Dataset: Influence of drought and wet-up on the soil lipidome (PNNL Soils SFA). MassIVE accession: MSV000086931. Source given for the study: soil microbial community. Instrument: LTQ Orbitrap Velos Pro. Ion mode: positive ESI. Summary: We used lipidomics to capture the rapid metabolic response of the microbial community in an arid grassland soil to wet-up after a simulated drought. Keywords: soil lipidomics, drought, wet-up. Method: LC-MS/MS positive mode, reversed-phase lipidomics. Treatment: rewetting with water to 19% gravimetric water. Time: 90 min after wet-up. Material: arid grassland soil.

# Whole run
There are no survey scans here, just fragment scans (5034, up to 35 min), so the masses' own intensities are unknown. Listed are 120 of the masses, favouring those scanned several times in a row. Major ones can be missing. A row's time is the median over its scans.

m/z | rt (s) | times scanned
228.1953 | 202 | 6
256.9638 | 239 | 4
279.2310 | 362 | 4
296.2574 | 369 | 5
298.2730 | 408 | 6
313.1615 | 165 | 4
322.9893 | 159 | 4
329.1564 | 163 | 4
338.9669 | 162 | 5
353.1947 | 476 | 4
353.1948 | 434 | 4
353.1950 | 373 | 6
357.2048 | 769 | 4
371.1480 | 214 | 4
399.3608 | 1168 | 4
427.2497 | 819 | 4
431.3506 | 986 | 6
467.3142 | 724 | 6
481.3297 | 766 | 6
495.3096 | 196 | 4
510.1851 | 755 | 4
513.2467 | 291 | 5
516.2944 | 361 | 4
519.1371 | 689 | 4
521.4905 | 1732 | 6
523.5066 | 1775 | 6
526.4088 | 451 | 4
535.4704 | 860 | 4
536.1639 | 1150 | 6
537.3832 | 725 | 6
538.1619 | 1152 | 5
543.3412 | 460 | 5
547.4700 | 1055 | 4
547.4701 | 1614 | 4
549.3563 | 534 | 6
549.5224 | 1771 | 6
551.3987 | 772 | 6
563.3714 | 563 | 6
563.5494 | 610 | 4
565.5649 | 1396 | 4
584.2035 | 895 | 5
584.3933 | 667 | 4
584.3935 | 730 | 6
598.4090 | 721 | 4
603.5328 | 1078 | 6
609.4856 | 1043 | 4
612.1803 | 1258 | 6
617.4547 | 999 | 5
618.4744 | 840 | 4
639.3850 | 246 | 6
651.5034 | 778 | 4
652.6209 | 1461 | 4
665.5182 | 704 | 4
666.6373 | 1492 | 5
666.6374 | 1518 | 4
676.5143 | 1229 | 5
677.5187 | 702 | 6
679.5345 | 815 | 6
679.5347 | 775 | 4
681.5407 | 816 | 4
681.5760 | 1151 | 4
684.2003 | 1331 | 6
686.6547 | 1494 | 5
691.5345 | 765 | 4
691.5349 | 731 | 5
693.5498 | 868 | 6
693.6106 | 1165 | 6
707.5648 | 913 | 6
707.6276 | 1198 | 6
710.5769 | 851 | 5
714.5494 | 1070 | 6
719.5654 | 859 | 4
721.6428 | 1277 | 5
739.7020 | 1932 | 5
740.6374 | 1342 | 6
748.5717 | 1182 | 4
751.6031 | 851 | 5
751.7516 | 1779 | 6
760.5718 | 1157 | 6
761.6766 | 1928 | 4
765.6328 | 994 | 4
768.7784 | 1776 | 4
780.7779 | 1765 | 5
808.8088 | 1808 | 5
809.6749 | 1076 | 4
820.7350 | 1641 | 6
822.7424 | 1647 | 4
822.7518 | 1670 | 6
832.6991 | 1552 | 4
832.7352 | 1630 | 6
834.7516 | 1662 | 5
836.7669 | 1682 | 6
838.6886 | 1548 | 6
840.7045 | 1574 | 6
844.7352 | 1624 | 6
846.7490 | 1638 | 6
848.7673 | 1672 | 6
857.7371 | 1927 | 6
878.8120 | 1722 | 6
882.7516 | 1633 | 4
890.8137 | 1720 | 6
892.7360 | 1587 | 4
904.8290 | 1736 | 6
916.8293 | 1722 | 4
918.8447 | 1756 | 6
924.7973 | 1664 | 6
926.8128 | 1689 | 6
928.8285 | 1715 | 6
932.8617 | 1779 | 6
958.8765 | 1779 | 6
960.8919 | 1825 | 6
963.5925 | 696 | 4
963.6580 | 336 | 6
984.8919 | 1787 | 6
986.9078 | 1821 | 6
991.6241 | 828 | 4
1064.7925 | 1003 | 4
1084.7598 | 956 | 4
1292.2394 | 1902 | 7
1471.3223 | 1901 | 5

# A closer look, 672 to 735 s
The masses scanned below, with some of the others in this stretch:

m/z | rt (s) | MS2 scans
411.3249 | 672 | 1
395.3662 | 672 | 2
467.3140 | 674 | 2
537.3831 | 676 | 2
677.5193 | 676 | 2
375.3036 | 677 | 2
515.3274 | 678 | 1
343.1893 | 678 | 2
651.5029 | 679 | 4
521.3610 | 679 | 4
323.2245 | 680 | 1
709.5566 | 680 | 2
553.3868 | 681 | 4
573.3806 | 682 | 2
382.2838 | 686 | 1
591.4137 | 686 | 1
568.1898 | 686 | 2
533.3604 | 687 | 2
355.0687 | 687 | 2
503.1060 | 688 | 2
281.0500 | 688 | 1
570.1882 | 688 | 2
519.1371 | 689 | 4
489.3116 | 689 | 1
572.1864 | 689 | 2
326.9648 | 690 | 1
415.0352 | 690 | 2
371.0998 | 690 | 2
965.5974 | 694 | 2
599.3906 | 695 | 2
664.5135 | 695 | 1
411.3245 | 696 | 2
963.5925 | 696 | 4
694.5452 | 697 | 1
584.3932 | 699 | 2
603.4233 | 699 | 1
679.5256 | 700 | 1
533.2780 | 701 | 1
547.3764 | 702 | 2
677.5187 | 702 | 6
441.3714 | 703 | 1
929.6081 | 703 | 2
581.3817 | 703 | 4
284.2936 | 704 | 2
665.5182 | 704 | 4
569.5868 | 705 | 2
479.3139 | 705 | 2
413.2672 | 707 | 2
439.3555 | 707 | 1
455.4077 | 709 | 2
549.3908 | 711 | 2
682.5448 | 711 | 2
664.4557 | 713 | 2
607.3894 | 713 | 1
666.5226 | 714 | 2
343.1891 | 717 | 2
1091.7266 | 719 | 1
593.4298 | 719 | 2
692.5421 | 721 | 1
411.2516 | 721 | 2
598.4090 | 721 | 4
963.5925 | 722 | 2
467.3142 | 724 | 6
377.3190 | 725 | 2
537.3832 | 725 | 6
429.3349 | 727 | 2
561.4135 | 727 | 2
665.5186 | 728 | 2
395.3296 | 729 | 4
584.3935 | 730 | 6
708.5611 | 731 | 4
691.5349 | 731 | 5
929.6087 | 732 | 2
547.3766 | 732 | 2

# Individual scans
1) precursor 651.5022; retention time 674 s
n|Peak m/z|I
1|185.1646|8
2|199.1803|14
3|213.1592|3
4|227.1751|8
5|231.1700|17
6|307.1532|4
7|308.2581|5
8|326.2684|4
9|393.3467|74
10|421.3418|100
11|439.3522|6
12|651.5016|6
Ion formula probably C36H67N4O6+.
Fragment ions:
185.1646 C10H21N2O+
199.1803 C11H23N2O+
227.1751 C12H23N2O2+
231.1700 C11H23N2O3+
308.2581 C19H34NO2+
393.3467 C24H45N2O2+
421.3418 C25H45N2O3+
439.3522 C25H47N2O4+
651.5016 precursor

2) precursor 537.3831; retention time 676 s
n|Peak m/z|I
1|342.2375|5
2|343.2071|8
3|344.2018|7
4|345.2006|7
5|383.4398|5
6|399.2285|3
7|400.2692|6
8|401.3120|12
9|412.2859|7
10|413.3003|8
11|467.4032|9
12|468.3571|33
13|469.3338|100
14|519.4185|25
Ion formula probably C35H51O4+. What was isolated is the M+2 isotope of that ion.

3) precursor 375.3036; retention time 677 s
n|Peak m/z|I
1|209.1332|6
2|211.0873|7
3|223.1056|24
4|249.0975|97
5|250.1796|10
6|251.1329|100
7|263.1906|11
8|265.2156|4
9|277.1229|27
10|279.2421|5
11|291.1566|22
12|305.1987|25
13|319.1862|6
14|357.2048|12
The ion is C28H39+. A better scan would help confirm this. Much of the strong signal is not assigned to this ion.

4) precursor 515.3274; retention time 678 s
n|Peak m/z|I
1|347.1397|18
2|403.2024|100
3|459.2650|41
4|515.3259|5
Ion C31H48O4P+, likely [M+H]+ of C31H47O4P; structure open.
Fragment ions:
347.1397 C19H24O4P+
403.2024 C23H32O4P+
459.2650 C27H40O4P+ (C4H8 lost)
515.3259 precursor

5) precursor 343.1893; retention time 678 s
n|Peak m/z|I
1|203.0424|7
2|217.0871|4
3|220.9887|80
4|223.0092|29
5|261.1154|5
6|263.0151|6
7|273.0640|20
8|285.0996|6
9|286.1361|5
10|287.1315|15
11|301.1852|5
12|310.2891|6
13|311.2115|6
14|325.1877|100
The ion is C21H27O4+. A better scan would help confirm this. Much of the strong signal is not assigned to this ion.

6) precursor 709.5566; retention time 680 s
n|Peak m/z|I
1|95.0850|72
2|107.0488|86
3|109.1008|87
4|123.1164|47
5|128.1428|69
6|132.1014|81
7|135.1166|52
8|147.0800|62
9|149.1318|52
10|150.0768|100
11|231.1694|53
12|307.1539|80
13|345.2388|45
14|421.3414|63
Low-mass fragments fit 150.0768 C6H8N5+, 149.1318 C11H17+, 135.1166 C10H15+, 132.1014 C6H14NO2+, 128.1428 C8H18N+, 123.1164 C9H15+, 109.1008 C8H13+, 107.0488 C7H7O+, 95.0850 C7H11+.

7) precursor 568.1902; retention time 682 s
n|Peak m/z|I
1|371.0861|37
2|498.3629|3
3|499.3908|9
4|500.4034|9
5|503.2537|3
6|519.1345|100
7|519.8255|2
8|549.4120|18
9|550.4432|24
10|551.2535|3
Reads as siloxane background ion. A better scan would help confirm this.

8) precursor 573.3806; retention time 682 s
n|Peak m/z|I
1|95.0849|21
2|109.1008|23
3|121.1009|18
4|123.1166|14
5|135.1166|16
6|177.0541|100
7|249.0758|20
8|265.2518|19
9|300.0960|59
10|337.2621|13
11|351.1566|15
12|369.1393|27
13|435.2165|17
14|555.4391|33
Low-mass fragments fit 135.1166 C10H15+, 123.1166 C9H15+, 121.1009 C9H13+, 109.1008 C8H13+, 95.0849 C7H11+.

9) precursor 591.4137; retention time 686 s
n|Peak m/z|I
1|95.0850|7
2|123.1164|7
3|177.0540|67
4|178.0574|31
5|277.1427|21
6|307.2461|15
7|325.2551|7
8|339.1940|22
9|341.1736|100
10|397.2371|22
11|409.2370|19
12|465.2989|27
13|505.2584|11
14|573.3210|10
Low-mass fragments fit 123.1164 C9H15+, 95.0850 C7H11+.

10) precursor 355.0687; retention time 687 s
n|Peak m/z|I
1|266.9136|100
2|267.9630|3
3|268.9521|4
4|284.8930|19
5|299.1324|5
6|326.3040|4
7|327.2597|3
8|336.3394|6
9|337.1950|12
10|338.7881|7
Reads as siloxane background ion. A better scan would help confirm this.

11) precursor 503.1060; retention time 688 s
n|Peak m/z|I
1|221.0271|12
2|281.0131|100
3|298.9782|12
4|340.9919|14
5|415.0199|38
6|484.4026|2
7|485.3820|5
Reads as siloxane background ion. A better scan would help confirm this.

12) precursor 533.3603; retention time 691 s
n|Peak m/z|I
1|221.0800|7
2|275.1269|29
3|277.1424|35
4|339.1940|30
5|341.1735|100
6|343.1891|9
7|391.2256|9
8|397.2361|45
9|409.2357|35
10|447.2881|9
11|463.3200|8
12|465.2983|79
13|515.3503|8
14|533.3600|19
Ion formula probably C35H49O4+.
Fragment ions:
221.0800 C12H13O4+
275.1269 C16H19O4+
277.1424 C16H21O4+
339.1940 C22H27O3+
341.1735 C21H25O4+
343.1891 C21H27O4+
391.2256 C26H31O3+
397.2361 C25H33O4+
409.2357 C26H33O4+
447.2881 C30H39O3+ (C5H10O lost)
463.3200 C31H43O3+ (C4H6O lost)
465.2983 C30H41O4+ (C5H8 lost)
515.3503 C35H47O3+ (H2O lost)
533.3600 precursor

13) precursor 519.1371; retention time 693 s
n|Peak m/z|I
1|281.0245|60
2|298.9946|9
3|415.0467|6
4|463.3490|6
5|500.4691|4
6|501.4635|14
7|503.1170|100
Reads as siloxane background ion. A better scan would help confirm this.

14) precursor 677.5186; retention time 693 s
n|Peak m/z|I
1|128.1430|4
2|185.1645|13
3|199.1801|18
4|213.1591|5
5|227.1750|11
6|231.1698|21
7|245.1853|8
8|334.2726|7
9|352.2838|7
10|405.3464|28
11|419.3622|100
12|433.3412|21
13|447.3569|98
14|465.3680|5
Candidate ion formulas, none certain: C36H74N2O7P+, score 0.13; C38H69N4O6+, score 0.12.

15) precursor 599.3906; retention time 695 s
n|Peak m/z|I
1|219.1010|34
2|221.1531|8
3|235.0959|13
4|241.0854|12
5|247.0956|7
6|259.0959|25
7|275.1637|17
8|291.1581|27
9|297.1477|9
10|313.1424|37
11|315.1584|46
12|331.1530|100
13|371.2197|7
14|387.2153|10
Ion formula probably C36H55O7+. This ion alone may not settle the call.
Fragment ions:
219.1010 C13H15O3+
221.1531 C14H21O2+
235.0959 C13H15O4+
241.0854 C15H13O3+
247.0956 C14H15O4+
259.0959 C15H15O4+
275.1637 C17H23O3+
291.1581 C17H23O4+
297.1477 C19H21O3+
313.1424 C19H21O4+
315.1584 C19H23O4+
331.1530 C19H23O5+
371.2197 C23H31O4+
387.2153 C23H31O5+

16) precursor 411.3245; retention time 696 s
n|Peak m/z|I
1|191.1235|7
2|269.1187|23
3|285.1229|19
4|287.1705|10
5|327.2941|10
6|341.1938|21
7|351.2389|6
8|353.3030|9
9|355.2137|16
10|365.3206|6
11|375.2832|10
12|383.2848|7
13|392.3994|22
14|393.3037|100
Ion formula probably C28H43O2+. A better scan would help confirm this. Much of the strong signal is not assigned to this ion.

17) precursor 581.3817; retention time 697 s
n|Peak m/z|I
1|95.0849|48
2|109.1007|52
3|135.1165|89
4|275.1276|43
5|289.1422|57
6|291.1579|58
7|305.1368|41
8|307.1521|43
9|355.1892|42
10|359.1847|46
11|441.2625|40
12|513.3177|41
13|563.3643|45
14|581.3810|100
Ion formula probably C36H53O6+.
Fragment ions:
95.0849 C7H11+
109.1007 C8H13+
135.1165 C10H15+
275.1276 C16H19O4+
289.1422 C17H21O4+
291.1579 C17H23O4+
305.1368 C17H21O5+
307.1521 C17H23O5+
355.1892 C22H27O4+
359.1847 C21H27O5+
441.2625 C27H37O5+
513.3177 C31H45O6+ (C5H8 lost)
581.3810 precursor

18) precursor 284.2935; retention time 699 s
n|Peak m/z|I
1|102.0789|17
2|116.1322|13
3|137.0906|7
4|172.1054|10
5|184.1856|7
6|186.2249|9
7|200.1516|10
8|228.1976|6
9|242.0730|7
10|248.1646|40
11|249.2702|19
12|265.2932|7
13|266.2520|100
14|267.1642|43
Ion formula probably C18H38NO+. Much of the strong signal is not assigned to this ion.

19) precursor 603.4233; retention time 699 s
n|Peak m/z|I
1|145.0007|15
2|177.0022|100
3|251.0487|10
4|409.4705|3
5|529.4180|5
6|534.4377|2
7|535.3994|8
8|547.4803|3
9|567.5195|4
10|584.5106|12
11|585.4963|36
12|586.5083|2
Ion formula probably C36H59O7+. A better scan would help confirm this.
Fragment ions:
177.0022 C5H5O7+
535.3994 C32H55O6+ (C4H4O lost)

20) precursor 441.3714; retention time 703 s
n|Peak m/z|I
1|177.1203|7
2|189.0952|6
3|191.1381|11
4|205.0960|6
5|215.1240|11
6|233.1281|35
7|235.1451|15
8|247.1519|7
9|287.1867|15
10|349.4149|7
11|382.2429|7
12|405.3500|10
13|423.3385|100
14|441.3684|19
Ion formula probably C30H49O2+. A better scan would help confirm this. Much of the strong signal is not assigned to this ion.

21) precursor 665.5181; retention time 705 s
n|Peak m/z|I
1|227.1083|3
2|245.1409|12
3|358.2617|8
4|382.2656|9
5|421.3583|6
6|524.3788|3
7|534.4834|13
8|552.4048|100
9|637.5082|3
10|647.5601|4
Ion formula probably C37H69N4O6+. A better scan would help confirm this.

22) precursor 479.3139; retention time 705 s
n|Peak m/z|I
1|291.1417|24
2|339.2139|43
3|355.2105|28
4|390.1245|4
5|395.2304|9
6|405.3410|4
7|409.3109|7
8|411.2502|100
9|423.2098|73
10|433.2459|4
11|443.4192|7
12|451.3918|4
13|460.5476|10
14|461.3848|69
Ion formula probably C31H43O4+. A better scan would help confirm this. Much of the strong signal is not assigned to this ion.

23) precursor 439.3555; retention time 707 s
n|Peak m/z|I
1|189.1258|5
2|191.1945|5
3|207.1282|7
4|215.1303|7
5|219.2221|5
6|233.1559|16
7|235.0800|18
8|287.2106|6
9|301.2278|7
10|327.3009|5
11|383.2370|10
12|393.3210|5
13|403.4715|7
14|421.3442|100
Ion formula probably C30H47O2+.
Fragment ions:
189.1258 C13H17O+
421.3442 C30H45O+ (H2O lost)

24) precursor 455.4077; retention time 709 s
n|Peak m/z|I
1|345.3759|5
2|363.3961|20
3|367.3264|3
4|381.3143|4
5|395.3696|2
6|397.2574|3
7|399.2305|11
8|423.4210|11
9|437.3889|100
Ion formula probably C28H55O4+. A better scan would help confirm this. Much of the strong signal is not assigned to this ion.

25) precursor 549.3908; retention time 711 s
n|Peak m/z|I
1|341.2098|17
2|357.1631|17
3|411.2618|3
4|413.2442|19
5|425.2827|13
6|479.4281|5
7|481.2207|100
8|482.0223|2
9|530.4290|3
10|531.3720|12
Ion formula probably C36H53O4+. A better scan would help confirm this. Much of the strong signal is not assigned to this ion.

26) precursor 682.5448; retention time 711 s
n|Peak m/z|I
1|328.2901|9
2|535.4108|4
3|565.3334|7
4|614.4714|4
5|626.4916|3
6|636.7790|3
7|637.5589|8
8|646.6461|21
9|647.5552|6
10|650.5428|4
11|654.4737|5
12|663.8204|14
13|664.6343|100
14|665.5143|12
Ion formula probably C37H72N5O6+. This ion alone may not settle the call. Much of the strong signal is not assigned to this ion.

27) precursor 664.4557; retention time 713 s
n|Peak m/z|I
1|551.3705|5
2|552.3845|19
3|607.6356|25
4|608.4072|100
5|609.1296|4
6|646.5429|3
Ion formula probably C42H64O4P+. What was isolated is the M+1 isotope of that ion.

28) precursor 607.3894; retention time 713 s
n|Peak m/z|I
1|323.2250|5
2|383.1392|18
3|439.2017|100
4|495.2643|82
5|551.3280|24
Ion C38H56O4P+, likely [M+H]+ of C38H55O4P; structure open. Likely class: Organic phosphoric acids and derivatives.
Fragment ions:
383.1392 C22H24O4P+
439.2017 C26H32O4P+
495.2643 C30H40O4P+
551.3280 C34H48O4P+ (C4H8 lost)
Chance of each structure for C38H55O4P [M+H]+:
CC(C)(C)c1ccc(OP(=O)(Oc2ccc(C(C)(C)C)cc2C(C)(C)C)Oc2ccc(C(C)(C)C)cc2C(C)(C)C)cc1 (in silico) (0.16)
(2-tert-butylphenyl) bis(2,4-ditert-butylphenyl) phosphate, CC(C)(C)c1ccc(OP(=O)(Oc2ccccc2C(C)(C)C)Oc2ccc(C(C)(C)C)cc2C(C)(C)C)c(C(C)(C)C)c1 (0.04)
none of these (0.80)

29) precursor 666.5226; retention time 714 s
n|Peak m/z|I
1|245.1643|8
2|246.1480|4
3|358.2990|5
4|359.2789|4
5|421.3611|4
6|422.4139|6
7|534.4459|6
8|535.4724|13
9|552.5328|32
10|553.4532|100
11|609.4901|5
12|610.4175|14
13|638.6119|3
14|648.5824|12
Ion formula probably C37H69N4O6+. What was isolated is the M+1 isotope of that ion.

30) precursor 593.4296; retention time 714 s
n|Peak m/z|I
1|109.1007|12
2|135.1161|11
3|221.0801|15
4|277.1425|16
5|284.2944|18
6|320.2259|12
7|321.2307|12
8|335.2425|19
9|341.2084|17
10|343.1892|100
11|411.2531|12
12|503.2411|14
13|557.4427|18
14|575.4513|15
Low-mass fragments fit 135.1161 C10H15+, 109.1007 C8H13+.

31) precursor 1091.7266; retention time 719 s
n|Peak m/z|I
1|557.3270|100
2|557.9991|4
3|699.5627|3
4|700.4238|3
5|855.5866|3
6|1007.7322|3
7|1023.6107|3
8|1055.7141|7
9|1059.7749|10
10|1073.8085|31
Ion formula probably C70H100NaO8+. This ion alone may not settle the call.

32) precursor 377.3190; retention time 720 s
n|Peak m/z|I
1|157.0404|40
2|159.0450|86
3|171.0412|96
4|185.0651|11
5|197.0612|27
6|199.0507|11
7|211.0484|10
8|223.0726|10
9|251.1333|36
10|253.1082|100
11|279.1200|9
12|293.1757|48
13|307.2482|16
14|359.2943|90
Ion formula probably C28H41+. A better scan would help confirm this. Much of the strong signal is not assigned to this ion.

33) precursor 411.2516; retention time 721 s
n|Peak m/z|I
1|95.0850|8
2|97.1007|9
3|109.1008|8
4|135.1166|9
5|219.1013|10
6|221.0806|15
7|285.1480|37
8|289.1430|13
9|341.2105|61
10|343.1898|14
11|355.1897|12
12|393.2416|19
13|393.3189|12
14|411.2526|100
The ion is C26H35O4+.
Fragment ions:
95.0850 C7H11+
97.1007 C7H13+
109.1008 C8H13+
135.1166 C10H15+
219.1013 C13H15O3+
221.0806 C12H13O4+
285.1480 C18H21O3+
289.1430 C17H21O4+
341.2105 C22H29O3+ (C4H6O lost)
343.1898 C21H27O4+ (C5H8 lost)
355.1897 C22H27O4+ (C4H8 lost)
393.2416 C26H33O3+ (H2O lost)
411.2526 precursor

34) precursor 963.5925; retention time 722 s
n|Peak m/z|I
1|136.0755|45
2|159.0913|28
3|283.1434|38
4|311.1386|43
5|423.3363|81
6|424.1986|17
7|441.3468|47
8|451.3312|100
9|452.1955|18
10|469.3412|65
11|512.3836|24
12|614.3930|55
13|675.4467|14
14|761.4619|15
Low-mass fragments fit 159.0913 C10H11N2+, 136.0755 C8H10NO+. Possible markers: 159.0913 (tryptophan immonium), 136.0755 (tyrosine immonium).

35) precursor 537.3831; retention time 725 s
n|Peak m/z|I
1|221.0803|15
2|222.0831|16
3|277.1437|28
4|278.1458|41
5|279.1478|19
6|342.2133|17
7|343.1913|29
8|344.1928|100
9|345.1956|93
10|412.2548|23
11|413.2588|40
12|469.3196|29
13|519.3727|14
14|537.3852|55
Ion formula probably C35H51O4+. What was isolated is the M+2 isotope of that ion.

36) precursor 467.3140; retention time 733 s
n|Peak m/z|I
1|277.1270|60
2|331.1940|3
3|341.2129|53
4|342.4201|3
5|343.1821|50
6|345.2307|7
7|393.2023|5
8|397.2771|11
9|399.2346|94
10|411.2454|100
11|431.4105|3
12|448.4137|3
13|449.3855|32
Ion formula probably C30H43O4+. A better scan would help confirm this. Much of the strong signal is not assigned to this ion.

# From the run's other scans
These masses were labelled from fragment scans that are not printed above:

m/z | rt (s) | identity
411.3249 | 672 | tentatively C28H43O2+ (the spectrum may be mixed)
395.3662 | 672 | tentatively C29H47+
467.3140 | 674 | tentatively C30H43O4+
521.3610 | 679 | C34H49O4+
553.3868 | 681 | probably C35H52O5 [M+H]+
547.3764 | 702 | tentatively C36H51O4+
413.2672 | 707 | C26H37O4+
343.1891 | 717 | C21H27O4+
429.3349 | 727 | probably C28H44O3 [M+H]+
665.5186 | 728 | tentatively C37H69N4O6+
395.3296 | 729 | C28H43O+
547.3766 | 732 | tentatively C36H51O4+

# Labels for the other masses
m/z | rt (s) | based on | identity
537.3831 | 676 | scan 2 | perhaps an isotope peak of C35H51O4+
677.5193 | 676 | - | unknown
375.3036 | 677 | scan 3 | probably C28H39+ (the spectrum may be mixed)
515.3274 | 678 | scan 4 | probably C31H47O4P [M+H]+
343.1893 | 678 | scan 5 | probably C21H27O4+ (the spectrum may be mixed)
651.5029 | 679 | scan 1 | tentatively C36H67N4O6+
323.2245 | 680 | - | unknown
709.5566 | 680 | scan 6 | unknown
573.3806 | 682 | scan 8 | unknown
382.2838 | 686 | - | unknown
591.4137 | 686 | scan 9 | unknown
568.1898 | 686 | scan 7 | probably a siloxane background ion
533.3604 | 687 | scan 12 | tentatively C35H49O4+
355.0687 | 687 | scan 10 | probably a siloxane background ion
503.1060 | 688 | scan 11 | probably a siloxane background ion
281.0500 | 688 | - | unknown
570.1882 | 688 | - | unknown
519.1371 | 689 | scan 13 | probably a siloxane background ion
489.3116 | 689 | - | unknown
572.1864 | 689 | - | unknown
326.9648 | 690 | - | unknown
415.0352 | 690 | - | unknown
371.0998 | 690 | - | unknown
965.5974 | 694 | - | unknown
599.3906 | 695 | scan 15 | tentatively C36H55O7+
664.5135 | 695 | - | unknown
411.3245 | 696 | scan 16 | tentatively C28H43O2+ (the spectrum may be mixed)
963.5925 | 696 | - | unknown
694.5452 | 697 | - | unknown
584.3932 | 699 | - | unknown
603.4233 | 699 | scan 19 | tentatively C36H59O7+
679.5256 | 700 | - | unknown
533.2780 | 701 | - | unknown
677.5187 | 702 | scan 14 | unknown
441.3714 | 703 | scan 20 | tentatively C30H49O2+ (the spectrum may be mixed)
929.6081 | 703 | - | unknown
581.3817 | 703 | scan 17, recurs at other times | tentatively C36H53O6+ (perhaps background, or a peak's tail)
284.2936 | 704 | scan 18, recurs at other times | tentatively C18H38NO+ (the spectrum may be mixed) (perhaps background, or a peak's tail)
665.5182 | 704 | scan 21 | tentatively C37H69N4O6+
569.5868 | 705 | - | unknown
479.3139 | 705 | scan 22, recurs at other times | tentatively C31H43O4+ (the spectrum may be mixed) (perhaps background, or a peak's tail)
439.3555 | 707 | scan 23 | tentatively C30H47O2+
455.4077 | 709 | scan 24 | tentatively C28H55O4+ (the spectrum may be mixed)
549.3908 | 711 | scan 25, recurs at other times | tentatively C36H53O4+ (the spectrum may be mixed) (perhaps background, or a peak's tail)
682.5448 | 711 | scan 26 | tentatively C37H72N5O6+ (the spectrum may be mixed)
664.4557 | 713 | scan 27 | perhaps an isotope peak of C42H64O4P+
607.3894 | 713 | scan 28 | probably C38H55O4P [M+H]+
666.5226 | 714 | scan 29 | perhaps an isotope peak of C37H69N4O6+
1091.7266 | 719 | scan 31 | tentatively C70H100NaO8+
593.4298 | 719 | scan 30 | unknown
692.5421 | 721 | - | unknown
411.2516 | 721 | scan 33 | C26H35O4+
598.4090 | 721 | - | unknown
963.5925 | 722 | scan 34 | unknown
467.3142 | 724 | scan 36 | tentatively C30H43O4+ (the spectrum may be mixed)
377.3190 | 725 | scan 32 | tentatively C28H41+ (the spectrum may be mixed)
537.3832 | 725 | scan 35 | perhaps an isotope peak of C35H51O4+
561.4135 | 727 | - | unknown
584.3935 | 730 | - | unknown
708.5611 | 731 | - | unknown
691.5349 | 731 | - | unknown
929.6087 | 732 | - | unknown